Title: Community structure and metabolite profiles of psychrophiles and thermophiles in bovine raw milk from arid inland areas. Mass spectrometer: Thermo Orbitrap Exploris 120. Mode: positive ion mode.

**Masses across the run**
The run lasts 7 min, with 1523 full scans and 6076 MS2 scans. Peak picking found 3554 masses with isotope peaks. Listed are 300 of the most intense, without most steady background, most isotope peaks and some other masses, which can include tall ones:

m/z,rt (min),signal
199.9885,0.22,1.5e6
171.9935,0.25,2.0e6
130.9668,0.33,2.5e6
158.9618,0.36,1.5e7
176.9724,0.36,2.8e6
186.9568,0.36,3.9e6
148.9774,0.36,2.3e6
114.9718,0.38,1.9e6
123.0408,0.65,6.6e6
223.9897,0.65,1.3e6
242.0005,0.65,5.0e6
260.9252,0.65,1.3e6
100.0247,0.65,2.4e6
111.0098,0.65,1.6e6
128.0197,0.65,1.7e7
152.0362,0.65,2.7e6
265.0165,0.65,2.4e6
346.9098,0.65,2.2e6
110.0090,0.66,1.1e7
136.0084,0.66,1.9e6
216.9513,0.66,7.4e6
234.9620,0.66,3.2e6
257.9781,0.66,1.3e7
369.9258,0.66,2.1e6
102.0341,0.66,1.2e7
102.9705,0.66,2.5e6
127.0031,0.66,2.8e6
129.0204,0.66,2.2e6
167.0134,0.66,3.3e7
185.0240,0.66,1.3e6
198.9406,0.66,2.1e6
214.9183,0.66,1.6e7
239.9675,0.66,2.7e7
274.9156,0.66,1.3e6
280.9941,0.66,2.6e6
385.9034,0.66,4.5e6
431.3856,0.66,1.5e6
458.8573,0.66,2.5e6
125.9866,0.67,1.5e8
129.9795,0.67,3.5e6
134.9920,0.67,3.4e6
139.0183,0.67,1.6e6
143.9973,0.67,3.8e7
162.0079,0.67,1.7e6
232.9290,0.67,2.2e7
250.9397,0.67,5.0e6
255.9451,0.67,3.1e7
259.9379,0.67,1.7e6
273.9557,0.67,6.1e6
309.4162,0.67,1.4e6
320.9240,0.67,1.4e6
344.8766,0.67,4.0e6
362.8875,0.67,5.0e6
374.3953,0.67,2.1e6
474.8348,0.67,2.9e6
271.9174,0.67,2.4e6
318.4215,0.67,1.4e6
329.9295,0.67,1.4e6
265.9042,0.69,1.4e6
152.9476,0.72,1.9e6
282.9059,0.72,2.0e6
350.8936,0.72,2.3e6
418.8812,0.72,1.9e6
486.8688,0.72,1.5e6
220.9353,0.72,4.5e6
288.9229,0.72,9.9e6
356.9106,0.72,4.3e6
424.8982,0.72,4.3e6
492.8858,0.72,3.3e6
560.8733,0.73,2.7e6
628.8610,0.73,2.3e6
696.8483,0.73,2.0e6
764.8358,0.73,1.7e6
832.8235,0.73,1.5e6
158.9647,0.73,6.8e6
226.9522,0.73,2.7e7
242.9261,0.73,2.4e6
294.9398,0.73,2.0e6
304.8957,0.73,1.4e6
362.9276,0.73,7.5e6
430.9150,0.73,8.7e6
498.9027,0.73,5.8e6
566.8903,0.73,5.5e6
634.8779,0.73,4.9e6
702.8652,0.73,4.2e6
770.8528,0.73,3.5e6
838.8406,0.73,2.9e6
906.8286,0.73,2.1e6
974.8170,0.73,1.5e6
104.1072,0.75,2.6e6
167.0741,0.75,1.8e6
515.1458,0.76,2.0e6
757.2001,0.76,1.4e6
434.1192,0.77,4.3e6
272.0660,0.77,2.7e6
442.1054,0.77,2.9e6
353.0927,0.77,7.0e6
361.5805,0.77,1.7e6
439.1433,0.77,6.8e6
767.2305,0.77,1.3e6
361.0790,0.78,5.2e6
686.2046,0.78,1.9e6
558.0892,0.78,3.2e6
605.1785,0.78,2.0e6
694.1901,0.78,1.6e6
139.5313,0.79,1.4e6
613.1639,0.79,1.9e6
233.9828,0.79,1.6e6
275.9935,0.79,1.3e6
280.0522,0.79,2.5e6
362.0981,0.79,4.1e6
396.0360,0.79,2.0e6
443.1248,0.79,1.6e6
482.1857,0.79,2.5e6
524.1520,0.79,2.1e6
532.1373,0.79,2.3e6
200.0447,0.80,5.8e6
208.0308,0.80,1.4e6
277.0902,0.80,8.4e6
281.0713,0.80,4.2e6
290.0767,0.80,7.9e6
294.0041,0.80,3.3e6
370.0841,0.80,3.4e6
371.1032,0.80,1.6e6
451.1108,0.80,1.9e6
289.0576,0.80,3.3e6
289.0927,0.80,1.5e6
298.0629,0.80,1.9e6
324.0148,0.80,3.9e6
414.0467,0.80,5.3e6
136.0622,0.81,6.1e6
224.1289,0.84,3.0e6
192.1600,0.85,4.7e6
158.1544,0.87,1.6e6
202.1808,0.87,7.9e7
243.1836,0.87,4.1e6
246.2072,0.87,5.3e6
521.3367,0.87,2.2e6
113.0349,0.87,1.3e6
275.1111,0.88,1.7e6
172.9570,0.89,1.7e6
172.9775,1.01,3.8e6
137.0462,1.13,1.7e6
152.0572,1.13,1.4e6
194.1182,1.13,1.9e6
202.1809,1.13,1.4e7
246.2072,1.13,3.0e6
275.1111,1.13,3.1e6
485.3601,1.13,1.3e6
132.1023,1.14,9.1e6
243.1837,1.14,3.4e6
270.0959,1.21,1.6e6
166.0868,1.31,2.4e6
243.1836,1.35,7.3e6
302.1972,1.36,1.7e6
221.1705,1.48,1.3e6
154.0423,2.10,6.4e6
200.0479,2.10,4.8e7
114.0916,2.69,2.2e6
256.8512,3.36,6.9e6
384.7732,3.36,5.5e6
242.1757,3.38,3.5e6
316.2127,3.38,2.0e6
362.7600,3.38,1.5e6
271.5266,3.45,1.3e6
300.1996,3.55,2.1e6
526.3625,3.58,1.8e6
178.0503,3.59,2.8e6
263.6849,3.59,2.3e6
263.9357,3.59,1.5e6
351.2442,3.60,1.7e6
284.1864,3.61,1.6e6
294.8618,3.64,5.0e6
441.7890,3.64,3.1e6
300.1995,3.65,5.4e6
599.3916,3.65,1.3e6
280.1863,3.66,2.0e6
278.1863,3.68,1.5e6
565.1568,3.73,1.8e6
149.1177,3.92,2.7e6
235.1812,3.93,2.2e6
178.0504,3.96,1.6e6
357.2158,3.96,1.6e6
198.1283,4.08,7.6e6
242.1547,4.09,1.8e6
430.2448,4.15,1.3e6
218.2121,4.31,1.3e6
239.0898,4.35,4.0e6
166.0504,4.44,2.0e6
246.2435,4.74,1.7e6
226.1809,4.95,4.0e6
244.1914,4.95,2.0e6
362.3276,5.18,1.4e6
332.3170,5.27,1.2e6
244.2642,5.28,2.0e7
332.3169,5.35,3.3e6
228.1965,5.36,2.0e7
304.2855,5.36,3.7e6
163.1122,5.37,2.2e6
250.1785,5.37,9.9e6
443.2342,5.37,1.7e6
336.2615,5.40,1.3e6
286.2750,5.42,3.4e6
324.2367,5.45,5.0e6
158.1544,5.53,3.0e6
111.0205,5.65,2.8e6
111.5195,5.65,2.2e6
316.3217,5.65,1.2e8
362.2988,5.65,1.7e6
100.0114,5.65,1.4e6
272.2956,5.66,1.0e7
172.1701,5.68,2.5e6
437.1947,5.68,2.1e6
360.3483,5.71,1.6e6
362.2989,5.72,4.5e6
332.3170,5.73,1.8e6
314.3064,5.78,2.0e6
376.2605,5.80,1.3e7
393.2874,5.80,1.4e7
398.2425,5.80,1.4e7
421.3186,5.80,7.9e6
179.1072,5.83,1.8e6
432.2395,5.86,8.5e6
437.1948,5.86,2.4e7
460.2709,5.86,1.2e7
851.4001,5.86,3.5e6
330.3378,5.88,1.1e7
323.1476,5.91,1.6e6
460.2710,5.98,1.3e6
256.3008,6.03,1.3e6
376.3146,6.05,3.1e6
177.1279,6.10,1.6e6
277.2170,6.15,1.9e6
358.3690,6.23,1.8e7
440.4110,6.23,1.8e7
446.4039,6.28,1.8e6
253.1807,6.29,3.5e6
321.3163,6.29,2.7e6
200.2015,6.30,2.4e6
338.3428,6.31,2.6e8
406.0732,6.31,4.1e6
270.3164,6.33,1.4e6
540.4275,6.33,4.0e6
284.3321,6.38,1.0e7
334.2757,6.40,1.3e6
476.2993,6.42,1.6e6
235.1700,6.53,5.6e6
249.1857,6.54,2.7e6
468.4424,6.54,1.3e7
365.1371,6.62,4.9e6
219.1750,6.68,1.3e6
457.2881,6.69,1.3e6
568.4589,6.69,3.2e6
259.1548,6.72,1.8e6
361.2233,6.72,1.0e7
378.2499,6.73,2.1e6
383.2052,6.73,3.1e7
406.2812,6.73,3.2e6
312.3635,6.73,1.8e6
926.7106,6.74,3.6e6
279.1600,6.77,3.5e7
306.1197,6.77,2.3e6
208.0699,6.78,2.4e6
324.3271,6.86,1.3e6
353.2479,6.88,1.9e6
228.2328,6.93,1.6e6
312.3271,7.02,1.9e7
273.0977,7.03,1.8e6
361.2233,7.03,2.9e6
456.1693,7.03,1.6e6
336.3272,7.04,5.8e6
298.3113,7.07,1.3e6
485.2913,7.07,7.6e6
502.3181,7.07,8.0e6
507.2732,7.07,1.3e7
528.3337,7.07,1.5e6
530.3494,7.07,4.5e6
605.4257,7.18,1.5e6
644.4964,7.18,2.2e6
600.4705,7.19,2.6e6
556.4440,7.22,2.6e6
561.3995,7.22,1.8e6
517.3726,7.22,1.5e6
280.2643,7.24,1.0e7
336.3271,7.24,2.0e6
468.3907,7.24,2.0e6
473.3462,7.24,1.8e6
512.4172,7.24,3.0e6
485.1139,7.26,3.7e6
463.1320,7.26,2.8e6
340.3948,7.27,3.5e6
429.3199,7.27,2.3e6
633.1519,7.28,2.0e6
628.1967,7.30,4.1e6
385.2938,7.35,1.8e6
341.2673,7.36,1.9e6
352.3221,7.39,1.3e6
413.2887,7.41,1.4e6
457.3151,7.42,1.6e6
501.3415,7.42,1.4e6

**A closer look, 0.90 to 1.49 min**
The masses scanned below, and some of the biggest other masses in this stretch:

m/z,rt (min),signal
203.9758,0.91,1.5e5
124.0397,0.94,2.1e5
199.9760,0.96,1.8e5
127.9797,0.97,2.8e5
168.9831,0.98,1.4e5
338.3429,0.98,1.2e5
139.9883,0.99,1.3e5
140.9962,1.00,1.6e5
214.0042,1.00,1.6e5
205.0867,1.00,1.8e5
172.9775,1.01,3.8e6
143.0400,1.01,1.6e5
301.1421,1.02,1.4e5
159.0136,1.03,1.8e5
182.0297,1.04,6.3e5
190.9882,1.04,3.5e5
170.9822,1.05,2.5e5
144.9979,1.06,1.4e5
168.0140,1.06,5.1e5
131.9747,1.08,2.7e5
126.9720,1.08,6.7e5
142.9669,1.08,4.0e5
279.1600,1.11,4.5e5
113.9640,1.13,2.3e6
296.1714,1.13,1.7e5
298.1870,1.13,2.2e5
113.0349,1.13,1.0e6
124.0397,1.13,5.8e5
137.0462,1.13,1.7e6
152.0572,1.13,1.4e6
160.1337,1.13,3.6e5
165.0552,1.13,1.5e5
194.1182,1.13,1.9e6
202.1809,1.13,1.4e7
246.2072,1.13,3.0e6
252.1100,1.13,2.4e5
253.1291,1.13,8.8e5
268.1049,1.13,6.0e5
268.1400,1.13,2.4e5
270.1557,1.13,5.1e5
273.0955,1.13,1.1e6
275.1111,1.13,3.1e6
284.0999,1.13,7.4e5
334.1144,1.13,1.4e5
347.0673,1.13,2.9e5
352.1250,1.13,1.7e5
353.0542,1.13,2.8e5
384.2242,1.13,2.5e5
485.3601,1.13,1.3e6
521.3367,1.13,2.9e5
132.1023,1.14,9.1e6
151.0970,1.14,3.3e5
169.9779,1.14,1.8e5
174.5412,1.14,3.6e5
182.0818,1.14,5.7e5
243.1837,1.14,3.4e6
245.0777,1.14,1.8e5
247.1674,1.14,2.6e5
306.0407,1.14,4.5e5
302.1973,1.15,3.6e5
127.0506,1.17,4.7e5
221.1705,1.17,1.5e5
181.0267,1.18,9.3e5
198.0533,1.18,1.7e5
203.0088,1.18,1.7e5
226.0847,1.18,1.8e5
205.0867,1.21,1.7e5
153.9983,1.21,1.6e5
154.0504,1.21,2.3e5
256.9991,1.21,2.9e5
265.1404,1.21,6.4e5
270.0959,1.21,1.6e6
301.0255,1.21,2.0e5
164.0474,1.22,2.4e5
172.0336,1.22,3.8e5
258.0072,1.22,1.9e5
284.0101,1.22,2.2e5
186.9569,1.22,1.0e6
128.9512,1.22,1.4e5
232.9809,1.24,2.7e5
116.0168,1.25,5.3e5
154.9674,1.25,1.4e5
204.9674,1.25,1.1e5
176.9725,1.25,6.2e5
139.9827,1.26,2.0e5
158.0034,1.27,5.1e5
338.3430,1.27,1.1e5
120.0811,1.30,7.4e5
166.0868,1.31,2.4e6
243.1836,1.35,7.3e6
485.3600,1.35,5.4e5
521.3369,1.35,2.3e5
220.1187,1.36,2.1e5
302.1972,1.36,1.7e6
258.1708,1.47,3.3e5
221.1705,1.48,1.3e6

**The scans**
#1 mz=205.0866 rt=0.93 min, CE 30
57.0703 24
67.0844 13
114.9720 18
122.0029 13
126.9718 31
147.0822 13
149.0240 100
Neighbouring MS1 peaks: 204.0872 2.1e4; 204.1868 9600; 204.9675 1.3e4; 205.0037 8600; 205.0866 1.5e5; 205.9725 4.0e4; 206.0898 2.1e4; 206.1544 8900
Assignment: The ion is C12H13O3+. Estimated probability 0.98.
Annotated peaks:
  57.0703 C4H9+
  149.0240 C8H5O3+

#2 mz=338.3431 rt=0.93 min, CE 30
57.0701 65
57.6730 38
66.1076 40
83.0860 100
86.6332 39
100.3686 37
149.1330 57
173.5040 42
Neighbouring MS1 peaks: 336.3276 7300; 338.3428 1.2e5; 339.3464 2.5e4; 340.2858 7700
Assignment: The ion is C22H44NO+. Estimated probability 0.94.
Annotated peaks:
  57.0701 C4H9+
  83.0860 C6H11+
  149.1330 C11H17+
Candidates for C22H43NO [M+H]+, with the chance of each:
  N-Pentadecylcyclohexanecarboxamide, CCCCCCCCCCCCCCCNC(=O)C1CCCCC1, p=15%
  4-[(Z)-octadec-9-enyl]morpholine, CCCCCCCCC=CCCCCCCCCN1CCOCC1, p=4%
  not listed, p=81%

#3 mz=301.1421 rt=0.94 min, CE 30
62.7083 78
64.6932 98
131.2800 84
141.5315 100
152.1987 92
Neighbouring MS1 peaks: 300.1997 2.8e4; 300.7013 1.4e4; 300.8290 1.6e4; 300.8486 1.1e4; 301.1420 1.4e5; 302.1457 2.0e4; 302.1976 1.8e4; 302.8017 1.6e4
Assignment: The ion is C16H22NaO4+. This ion alone may not settle the call. Some main peaks are unassigned, so the spectrum may be mixed.

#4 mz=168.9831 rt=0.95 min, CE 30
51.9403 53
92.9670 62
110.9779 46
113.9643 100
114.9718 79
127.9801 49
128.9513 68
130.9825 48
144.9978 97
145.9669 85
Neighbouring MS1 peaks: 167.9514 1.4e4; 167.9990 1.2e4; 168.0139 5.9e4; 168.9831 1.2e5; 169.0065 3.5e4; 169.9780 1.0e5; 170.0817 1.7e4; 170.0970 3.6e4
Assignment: Likely inorganic or metal-containing ion. Estimated probability 0.80.

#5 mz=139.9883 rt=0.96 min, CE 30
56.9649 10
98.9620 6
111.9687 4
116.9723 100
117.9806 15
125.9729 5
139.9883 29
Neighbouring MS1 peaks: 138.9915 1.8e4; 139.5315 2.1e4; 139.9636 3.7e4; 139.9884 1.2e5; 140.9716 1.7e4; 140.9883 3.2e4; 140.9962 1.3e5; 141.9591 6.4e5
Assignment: Likely inorganic or metal-containing ion. Estimated probability 0.80.

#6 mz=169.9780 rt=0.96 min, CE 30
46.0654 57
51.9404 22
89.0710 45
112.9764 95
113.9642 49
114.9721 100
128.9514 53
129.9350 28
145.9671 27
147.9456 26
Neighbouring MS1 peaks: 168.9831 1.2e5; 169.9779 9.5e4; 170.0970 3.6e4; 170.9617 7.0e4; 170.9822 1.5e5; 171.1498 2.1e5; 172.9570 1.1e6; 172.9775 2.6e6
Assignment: Likely inorganic or metal-containing ion. Estimated probability 0.80. The spectrum may be mixed.

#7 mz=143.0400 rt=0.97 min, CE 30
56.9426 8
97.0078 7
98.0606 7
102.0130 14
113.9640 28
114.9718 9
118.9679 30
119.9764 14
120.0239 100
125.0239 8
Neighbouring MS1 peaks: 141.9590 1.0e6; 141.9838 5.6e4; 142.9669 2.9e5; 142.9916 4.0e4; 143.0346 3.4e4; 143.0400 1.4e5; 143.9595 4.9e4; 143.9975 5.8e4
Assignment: By mass alone: 98.0606 C5H8NO+. The spectrum may be mixed.

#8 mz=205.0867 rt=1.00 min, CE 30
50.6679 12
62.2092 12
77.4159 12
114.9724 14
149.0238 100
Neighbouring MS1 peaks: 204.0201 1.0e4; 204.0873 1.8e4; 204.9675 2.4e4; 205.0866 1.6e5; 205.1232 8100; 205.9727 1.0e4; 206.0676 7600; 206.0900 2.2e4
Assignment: The ion is C12H13O3+. A better scan would help confirm this. Estimated probability 0.98.
Annotated peaks:
  149.0238 C8H5O3+
Candidates for C12H14O4 [M+H-H2O]+, with the chance of each:
  Monobutyl phthalate, CCCCOC(=O)c1ccccc1C(=O)O, p=13%
  not listed, p=87%

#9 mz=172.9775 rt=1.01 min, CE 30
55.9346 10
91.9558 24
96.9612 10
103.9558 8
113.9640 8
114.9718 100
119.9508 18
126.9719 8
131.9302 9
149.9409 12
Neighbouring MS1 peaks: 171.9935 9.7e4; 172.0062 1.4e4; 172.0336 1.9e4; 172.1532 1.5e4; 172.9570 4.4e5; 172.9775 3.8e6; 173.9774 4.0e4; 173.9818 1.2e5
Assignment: Likely inorganic or metal-containing ion. Estimated probability 0.80.

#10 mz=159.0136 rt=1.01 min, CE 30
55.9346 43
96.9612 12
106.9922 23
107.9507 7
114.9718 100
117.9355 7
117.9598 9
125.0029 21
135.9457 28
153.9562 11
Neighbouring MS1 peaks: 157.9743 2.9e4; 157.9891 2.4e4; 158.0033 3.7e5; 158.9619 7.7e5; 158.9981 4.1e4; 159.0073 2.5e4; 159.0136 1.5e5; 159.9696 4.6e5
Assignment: Likely inorganic or metal-containing ion. Estimated probability 0.80. The spectrum may be mixed.

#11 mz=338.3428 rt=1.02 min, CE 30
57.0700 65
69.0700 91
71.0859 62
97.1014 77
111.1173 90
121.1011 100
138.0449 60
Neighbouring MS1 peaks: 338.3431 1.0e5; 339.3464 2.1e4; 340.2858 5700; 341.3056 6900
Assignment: The ion is C22H44NO+. Estimated probability 1.00.
Annotated peaks:
  57.0700 C4H9+
  69.0700 C5H9+
  71.0859 C5H11+
  97.1014 C7H13+
  111.1173 C8H15+
  121.1011 C9H13+

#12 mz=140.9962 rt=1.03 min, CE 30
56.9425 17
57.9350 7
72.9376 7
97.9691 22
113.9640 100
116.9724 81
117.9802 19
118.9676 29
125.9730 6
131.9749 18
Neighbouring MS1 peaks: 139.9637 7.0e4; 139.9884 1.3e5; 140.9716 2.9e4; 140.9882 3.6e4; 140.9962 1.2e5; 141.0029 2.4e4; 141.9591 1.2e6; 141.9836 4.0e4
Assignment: Likely inorganic or metal-containing ion. Estimated probability 0.80. The spectrum may be mixed.

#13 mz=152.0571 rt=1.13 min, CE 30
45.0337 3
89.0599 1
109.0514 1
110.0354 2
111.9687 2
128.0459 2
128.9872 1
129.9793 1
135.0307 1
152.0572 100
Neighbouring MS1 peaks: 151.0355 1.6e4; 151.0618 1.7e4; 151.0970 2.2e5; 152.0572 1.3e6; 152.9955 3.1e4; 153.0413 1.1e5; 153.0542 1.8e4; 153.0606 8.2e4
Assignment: The ion is C5H6N5O+.

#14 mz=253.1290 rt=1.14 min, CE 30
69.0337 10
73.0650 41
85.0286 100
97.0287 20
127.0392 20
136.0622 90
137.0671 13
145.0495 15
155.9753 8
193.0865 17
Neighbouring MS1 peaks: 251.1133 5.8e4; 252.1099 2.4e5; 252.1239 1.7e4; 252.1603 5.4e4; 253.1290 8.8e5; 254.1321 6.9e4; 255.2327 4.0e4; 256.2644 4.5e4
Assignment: Likely formula C10H20O7 ([M+H]+, ion C10H21O7+). Estimated probability 0.91.
Annotated peaks:
  69.0337 C4H5O+
  73.0650 C4H9O+
  85.0286 C4H5O2+
  97.0287 C5H5O2+
  127.0392 C6H7O3+

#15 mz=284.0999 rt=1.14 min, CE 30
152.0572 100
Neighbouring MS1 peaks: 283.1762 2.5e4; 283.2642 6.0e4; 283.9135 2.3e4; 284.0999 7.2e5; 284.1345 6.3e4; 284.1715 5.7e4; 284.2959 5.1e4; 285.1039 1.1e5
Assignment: Likely formula C10H13N5O5 ([M+H]+, ion C10H14N5O5+). Estimated probability 0.97. Class: Purine nucleosides.
Annotated peaks:
  152.0572 C5H6N5O+
Candidates for C10H13N5O5 [M+H]+, with the chance of each:
  Guanosine, Nc1nc2c(ncn2C2OC(CO)C(O)C2O)c(=O)[nH]1, p=42%
  not listed, p=58%

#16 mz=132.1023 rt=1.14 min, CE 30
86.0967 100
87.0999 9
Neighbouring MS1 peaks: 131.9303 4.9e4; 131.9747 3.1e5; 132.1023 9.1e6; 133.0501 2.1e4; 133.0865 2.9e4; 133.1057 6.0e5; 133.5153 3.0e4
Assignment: Likely formula C6H13NO2 ([M+H]+, ion C6H14NO2+). Estimated probability 0.99. Class: Carboxylic acids and derivatives.
Annotated peaks:
  86.0967 C5H12N+
Candidates for C6H13NO2 [M+H]+, with the chance of each:
  Leucine, CC(C)CC(N)C(=O)O, p=28%
  Isoleucine, CCC(C)C(N)C(=O)O, p=8%
  not listed, p=64%

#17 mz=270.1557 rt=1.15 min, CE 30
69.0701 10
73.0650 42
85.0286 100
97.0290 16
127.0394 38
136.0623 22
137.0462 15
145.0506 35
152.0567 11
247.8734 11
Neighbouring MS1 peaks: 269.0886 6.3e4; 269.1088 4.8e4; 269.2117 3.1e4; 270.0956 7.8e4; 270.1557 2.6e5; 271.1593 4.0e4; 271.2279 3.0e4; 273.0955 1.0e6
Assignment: Comes out with scan 14, and together they fit one molecule, C10H20O7, as [M+H]+ there and [M+NH4]+ here. That would make the ion C10H24NO7+.
Annotated peaks:
  69.0701 C5H9+
  73.0650 C4H9O+
  85.0286 C4H5O2+
  97.0290 C5H5O2+
  127.0394 C6H7O3+
  145.0506 C6H9O4+
  152.0567 C4H10NO5+
Candidates for C10H20O7 [M+NH4]+, with the chance of each:
  2,3-Butanediol glucoside, CC(O)C(C)OC1OC(CO)C(O)C(O)C1O, p=8%
  2-(3-hydroxybutoxy)-6-(hydroxymethyl)oxane-3,4,5-triol, CC(O)CCOC1OC(CO)C(O)C(O)C1O, p=5%
  not listed, p=87%

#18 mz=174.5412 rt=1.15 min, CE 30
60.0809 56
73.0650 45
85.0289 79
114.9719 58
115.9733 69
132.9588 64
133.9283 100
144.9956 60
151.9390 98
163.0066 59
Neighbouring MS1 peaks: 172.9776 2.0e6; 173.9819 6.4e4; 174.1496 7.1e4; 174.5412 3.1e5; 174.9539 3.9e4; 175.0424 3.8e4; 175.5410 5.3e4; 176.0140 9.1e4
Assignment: Unknown. The spectrum may be mixed.

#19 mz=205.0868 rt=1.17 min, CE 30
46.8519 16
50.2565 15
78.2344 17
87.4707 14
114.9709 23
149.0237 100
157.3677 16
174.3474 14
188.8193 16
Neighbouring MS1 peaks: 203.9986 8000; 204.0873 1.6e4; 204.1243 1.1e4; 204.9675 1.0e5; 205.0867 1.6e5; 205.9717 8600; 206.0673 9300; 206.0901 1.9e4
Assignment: Tentative composition C12H13O3+. Some main peaks are unassigned, so the spectrum may be mixed.

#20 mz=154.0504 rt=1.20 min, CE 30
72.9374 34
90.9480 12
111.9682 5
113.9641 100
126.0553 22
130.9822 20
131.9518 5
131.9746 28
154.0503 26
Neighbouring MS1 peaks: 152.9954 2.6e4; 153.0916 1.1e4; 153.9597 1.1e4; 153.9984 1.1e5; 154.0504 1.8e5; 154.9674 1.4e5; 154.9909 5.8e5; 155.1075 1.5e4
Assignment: Likely inorganic or metal-containing ion. Estimated probability 0.80.

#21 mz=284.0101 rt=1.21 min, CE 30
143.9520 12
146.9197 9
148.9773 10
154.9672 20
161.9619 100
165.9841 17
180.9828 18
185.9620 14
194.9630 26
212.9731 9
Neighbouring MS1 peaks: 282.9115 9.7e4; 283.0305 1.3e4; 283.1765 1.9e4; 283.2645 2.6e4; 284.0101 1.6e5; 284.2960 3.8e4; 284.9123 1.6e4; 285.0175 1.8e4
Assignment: Likely inorganic or metal-containing ion. Estimated probability 0.65.

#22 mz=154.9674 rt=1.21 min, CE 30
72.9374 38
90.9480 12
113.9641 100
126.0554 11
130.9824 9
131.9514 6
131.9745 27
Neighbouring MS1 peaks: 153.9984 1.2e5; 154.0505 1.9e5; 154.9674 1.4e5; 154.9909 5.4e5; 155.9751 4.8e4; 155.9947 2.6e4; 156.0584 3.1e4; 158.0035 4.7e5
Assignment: Likely inorganic or metal-containing ion. Estimated probability 0.80. The spectrum may be mixed.

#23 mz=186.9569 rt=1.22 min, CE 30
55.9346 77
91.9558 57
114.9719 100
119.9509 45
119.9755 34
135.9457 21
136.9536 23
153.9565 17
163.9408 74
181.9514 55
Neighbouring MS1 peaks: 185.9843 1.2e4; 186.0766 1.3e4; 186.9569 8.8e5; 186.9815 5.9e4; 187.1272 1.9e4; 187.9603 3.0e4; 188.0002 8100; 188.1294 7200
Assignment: Likely inorganic or metal-containing ion. Estimated probability 0.80.

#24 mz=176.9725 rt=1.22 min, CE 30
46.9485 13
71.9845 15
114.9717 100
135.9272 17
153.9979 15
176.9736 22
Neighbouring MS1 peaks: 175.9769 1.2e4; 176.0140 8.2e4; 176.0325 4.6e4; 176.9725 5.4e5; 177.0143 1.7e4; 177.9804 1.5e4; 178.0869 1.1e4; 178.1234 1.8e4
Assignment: Likely inorganic or metal-containing ion. Estimated probability 0.80.

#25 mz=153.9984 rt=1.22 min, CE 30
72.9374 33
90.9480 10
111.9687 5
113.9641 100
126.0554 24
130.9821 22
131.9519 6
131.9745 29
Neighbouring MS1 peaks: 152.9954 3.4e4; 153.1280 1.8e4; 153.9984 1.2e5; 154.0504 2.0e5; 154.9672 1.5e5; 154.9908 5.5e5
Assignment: Likely inorganic or metal-containing ion. Estimated probability 0.80. The spectrum may be mixed.

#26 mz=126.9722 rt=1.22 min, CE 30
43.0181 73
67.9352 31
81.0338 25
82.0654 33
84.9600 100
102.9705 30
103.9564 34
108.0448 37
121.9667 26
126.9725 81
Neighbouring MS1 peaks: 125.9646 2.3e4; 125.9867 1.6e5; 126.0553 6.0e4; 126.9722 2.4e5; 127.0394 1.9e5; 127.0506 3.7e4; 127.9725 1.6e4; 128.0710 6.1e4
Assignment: Likely inorganic or metal-containing ion. A better scan would help confirm this. Estimated probability 0.78. The spectrum may be mixed.

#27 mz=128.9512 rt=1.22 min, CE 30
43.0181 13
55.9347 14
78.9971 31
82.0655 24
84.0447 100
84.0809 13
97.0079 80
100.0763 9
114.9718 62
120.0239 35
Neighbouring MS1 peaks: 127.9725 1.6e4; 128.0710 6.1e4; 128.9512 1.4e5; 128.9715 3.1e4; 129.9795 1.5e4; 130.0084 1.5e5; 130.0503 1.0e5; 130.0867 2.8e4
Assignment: No annotation.

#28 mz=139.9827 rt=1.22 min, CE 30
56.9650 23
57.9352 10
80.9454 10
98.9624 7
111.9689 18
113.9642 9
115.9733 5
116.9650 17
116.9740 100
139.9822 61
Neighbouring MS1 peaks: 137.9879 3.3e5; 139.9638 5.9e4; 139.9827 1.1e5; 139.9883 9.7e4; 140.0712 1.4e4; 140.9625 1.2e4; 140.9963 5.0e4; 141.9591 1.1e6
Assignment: Likely inorganic or metal-containing ion. Estimated probability 0.80. The spectrum may be mixed.

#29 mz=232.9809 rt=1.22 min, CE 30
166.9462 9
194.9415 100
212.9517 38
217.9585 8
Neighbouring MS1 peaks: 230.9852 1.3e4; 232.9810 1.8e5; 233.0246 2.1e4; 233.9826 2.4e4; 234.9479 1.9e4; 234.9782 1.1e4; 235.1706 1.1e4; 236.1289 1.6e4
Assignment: Likely inorganic or metal-containing ion. A better scan would help confirm this. Estimated probability 0.78.

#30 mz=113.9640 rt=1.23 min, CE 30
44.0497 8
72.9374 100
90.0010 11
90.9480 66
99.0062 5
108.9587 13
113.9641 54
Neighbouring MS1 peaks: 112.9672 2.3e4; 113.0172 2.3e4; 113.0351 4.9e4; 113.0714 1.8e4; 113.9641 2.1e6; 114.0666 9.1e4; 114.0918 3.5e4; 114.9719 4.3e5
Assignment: Likely iron adduct ion: FeC2H4NO+. Estimated probability 0.97.

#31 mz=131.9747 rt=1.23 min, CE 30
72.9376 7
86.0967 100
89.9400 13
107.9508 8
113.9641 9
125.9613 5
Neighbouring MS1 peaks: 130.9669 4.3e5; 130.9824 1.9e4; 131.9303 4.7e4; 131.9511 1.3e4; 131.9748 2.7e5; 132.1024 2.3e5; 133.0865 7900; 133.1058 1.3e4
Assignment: Likely iron adduct ion: FeC2H6NO2+. A better scan would help confirm this. Estimated probability 0.95. The spectrum may be mixed.

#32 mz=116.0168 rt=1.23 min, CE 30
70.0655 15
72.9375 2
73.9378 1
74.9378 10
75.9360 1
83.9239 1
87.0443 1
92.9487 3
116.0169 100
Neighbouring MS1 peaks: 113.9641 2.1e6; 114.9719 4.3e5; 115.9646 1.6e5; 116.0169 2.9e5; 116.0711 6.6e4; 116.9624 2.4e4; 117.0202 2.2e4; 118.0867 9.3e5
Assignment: Likely inorganic or metal-containing ion. Estimated probability 0.80.

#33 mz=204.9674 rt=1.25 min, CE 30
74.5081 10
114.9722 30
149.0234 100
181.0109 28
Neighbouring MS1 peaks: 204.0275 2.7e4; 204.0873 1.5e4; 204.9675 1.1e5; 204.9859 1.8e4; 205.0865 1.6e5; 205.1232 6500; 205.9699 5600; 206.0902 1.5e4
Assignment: Likely inorganic or metal-containing ion. A better scan would help confirm this. Estimated probability 0.78. The spectrum may be mixed.

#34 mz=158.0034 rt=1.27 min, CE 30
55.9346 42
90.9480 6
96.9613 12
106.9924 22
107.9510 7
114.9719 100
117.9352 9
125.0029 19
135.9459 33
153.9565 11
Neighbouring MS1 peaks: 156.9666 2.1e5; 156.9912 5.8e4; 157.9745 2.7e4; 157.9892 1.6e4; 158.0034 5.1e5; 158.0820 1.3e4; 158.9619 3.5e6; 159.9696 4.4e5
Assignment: Likely inorganic or metal-containing ion. Estimated probability 0.80.

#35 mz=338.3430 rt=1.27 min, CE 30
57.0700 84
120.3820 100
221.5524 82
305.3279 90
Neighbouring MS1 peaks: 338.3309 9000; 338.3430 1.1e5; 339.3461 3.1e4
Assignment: The ion is C22H44NO+. A better scan would help confirm this. Some main peaks are unassigned, so the spectrum may be mixed.

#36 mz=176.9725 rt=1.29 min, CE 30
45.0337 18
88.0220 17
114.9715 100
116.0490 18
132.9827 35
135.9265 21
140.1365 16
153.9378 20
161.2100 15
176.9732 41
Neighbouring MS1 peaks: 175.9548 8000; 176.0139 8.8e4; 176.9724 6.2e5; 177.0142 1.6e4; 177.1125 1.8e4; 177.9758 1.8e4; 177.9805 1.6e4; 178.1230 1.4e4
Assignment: Likely inorganic or metal-containing ion. A better scan would help confirm this. Estimated probability 0.78.

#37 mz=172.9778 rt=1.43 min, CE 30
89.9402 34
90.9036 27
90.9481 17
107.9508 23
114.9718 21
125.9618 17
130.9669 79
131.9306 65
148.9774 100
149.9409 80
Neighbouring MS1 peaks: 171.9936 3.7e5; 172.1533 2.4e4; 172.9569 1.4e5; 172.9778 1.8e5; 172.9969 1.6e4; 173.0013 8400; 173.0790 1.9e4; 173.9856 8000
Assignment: Likely inorganic or metal-containing ion. Estimated probability 0.80. The spectrum may be mixed.

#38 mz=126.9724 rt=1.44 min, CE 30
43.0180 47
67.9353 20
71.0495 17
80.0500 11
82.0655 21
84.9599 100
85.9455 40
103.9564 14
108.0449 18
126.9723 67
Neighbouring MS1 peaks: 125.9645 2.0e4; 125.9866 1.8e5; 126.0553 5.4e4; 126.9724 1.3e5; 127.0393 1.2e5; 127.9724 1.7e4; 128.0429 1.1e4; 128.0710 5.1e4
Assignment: Likely inorganic or metal-containing ion. Estimated probability 0.80. The spectrum may be mixed.

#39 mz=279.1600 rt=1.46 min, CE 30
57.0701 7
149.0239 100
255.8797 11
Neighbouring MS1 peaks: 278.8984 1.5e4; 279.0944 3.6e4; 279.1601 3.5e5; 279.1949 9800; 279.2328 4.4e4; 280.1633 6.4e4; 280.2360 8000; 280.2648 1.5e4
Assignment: Tentatively Dibutyl phthalate, CCCCOC(=O)c1ccccc1C(=O)OCCCC or a related isomer (C16H22O4, [M+H]+). Estimated probability 0.62. Class: Benzene and substituted derivatives.
Annotated peaks:
  57.0701 C4H9+
  149.0239 C8H5O3+
Candidates for C16H22O4 [M+H]+, with the chance of each:
  Dibutyl phthalate, CCCCOC(=O)c1ccccc1C(=O)OCCCC, p=43%
  Diisobutyl phthalate, CC(C)COC(=O)c1ccccc1C(=O)OCC(C)C, p=9%
  Octyl hydrogen phthalate, CCCCCCCCOC(=O)c1ccccc1C(=O)O, p=7%
  MEHP, CCCCC(CC)COC(=O)c1ccccc1C(=O)O, p=5%
  not listed, p=36%

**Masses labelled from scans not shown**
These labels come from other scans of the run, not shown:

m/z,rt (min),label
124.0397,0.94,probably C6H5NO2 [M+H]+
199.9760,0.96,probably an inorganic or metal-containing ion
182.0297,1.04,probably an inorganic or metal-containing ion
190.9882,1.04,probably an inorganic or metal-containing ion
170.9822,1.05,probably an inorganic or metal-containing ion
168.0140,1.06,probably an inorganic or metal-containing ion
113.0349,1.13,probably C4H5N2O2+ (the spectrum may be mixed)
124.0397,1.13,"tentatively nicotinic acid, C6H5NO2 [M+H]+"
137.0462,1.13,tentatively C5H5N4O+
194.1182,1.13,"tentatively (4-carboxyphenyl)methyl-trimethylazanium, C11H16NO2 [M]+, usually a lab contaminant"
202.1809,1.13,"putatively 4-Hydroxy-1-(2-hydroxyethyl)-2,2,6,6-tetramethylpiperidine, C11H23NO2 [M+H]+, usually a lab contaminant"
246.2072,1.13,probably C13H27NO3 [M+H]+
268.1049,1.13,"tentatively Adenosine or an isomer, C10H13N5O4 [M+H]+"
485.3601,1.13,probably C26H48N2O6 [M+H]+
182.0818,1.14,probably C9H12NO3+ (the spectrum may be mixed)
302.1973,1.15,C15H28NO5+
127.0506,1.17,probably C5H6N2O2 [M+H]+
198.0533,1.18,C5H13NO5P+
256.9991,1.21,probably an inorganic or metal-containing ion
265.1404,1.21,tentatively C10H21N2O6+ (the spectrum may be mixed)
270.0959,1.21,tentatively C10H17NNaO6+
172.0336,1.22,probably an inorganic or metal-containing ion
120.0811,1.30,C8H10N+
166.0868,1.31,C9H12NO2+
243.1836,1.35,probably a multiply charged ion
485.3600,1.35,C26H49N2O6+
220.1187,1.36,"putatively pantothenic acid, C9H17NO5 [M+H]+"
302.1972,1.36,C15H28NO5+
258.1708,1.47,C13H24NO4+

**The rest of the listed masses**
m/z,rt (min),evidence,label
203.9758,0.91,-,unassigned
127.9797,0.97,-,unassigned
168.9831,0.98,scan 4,probably an inorganic or metal-containing ion
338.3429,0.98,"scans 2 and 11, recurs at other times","C22H44NO+ (perhaps background, or a peak's tail)"
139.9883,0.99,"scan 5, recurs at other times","probably an inorganic or metal-containing ion (perhaps background, or a peak's tail)"
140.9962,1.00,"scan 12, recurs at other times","probably an inorganic or metal-containing ion (perhaps background, or a peak's tail)"
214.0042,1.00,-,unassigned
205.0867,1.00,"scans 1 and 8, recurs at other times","C12H13O3+ (perhaps background, or a peak's tail)"
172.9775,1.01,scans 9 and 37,probably an inorganic or metal-containing ion
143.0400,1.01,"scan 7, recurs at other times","unassigned (perhaps background, or a peak's tail)"
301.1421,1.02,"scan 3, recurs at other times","probably C16H22NaO4+ (the spectrum may be mixed) (perhaps background, or a peak's tail)"
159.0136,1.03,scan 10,probably an inorganic or metal-containing ion
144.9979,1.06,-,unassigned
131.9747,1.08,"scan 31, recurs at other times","probably an iron adduct ion (perhaps background, or a peak's tail)"
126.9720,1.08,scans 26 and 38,probably an inorganic or metal-containing ion
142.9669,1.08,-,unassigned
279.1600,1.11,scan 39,"tentatively Dibutyl phthalate or an isomer, C16H22O4 [M+H]+, usually a lab contaminant"
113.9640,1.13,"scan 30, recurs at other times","probably an iron adduct ion (perhaps background, or a peak's tail)"
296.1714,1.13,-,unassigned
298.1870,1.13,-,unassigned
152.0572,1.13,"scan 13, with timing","C5H6N5O+, probably an in-source fragment of the molecule that gives 284.0999 (C10H13N5O5)"
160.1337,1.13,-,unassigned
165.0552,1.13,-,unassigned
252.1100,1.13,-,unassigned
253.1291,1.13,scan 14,probably C10H20O7 [M+H]+
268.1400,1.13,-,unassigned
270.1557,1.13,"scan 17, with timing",probably [M+NH4]+ of the molecule that gives 253.1291 (C10H20O7)
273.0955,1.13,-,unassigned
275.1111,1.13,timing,probably [M+Na]+ of the molecule that gives 253.1291 (C10H20O7)
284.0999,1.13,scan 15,probably C10H13N5O5 [M+H]+
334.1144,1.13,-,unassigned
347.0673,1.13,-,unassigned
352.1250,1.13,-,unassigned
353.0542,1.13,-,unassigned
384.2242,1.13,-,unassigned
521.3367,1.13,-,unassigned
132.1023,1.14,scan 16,probably C6H13NO2 [M+H]+
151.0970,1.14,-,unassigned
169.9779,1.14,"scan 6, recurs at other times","probably an inorganic or metal-containing ion (perhaps background, or a peak's tail)"
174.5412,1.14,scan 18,unassigned
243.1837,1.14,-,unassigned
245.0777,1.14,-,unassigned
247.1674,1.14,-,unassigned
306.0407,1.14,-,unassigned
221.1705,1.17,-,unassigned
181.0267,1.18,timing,probably [M+H]+ of the molecule that gives 198.0533 (C5H9O5P)
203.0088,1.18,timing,probably [M+Na]+ of the molecule that gives 198.0533 (C5H9O5P)
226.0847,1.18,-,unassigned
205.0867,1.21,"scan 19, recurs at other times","tentatively C12H13O3+ (the spectrum may be mixed) (perhaps background, or a peak's tail)"
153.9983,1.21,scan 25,probably an inorganic or metal-containing ion
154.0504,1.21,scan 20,probably an inorganic or metal-containing ion
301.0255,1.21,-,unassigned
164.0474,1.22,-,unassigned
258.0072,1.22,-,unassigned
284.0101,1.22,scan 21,probably an inorganic or metal-containing ion
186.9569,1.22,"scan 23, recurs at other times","probably an inorganic or metal-containing ion (perhaps background, or a peak's tail)"
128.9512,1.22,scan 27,unassigned
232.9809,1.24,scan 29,probably an inorganic or metal-containing ion
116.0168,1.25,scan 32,probably an inorganic or metal-containing ion
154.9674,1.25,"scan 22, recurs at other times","probably an inorganic or metal-containing ion (perhaps background, or a peak's tail)"
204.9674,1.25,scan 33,probably an inorganic or metal-containing ion
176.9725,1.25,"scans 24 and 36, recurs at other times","probably an inorganic or metal-containing ion (perhaps background, or a peak's tail)"
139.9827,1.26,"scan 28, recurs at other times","probably an inorganic or metal-containing ion (perhaps background, or a peak's tail)"
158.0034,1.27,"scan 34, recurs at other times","probably an inorganic or metal-containing ion (perhaps background, or a peak's tail)"
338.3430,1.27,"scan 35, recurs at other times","probably C22H44NO+ (the spectrum may be mixed) (perhaps background, or a peak's tail)"
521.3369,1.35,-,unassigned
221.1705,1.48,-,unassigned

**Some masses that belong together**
- At 1.13 min, 3 masses probably come from one molecule, C10H20O7: 253.1291 [M+H]+, 275.1111 [M+Na]+ and 270.1557 [M+NH4]+.
- At 1.13 min, 2 masses probably come from one molecule, C10H13N5O5: 284.0999 [M+H]+ and 152.0572 fragment.
- At 1.18 min, 3 masses probably come from one molecule, C5H9O5P: 198.0533 [M+NH4]+, 181.0267 [M+H]+ and 203.0088 [M+Na]+.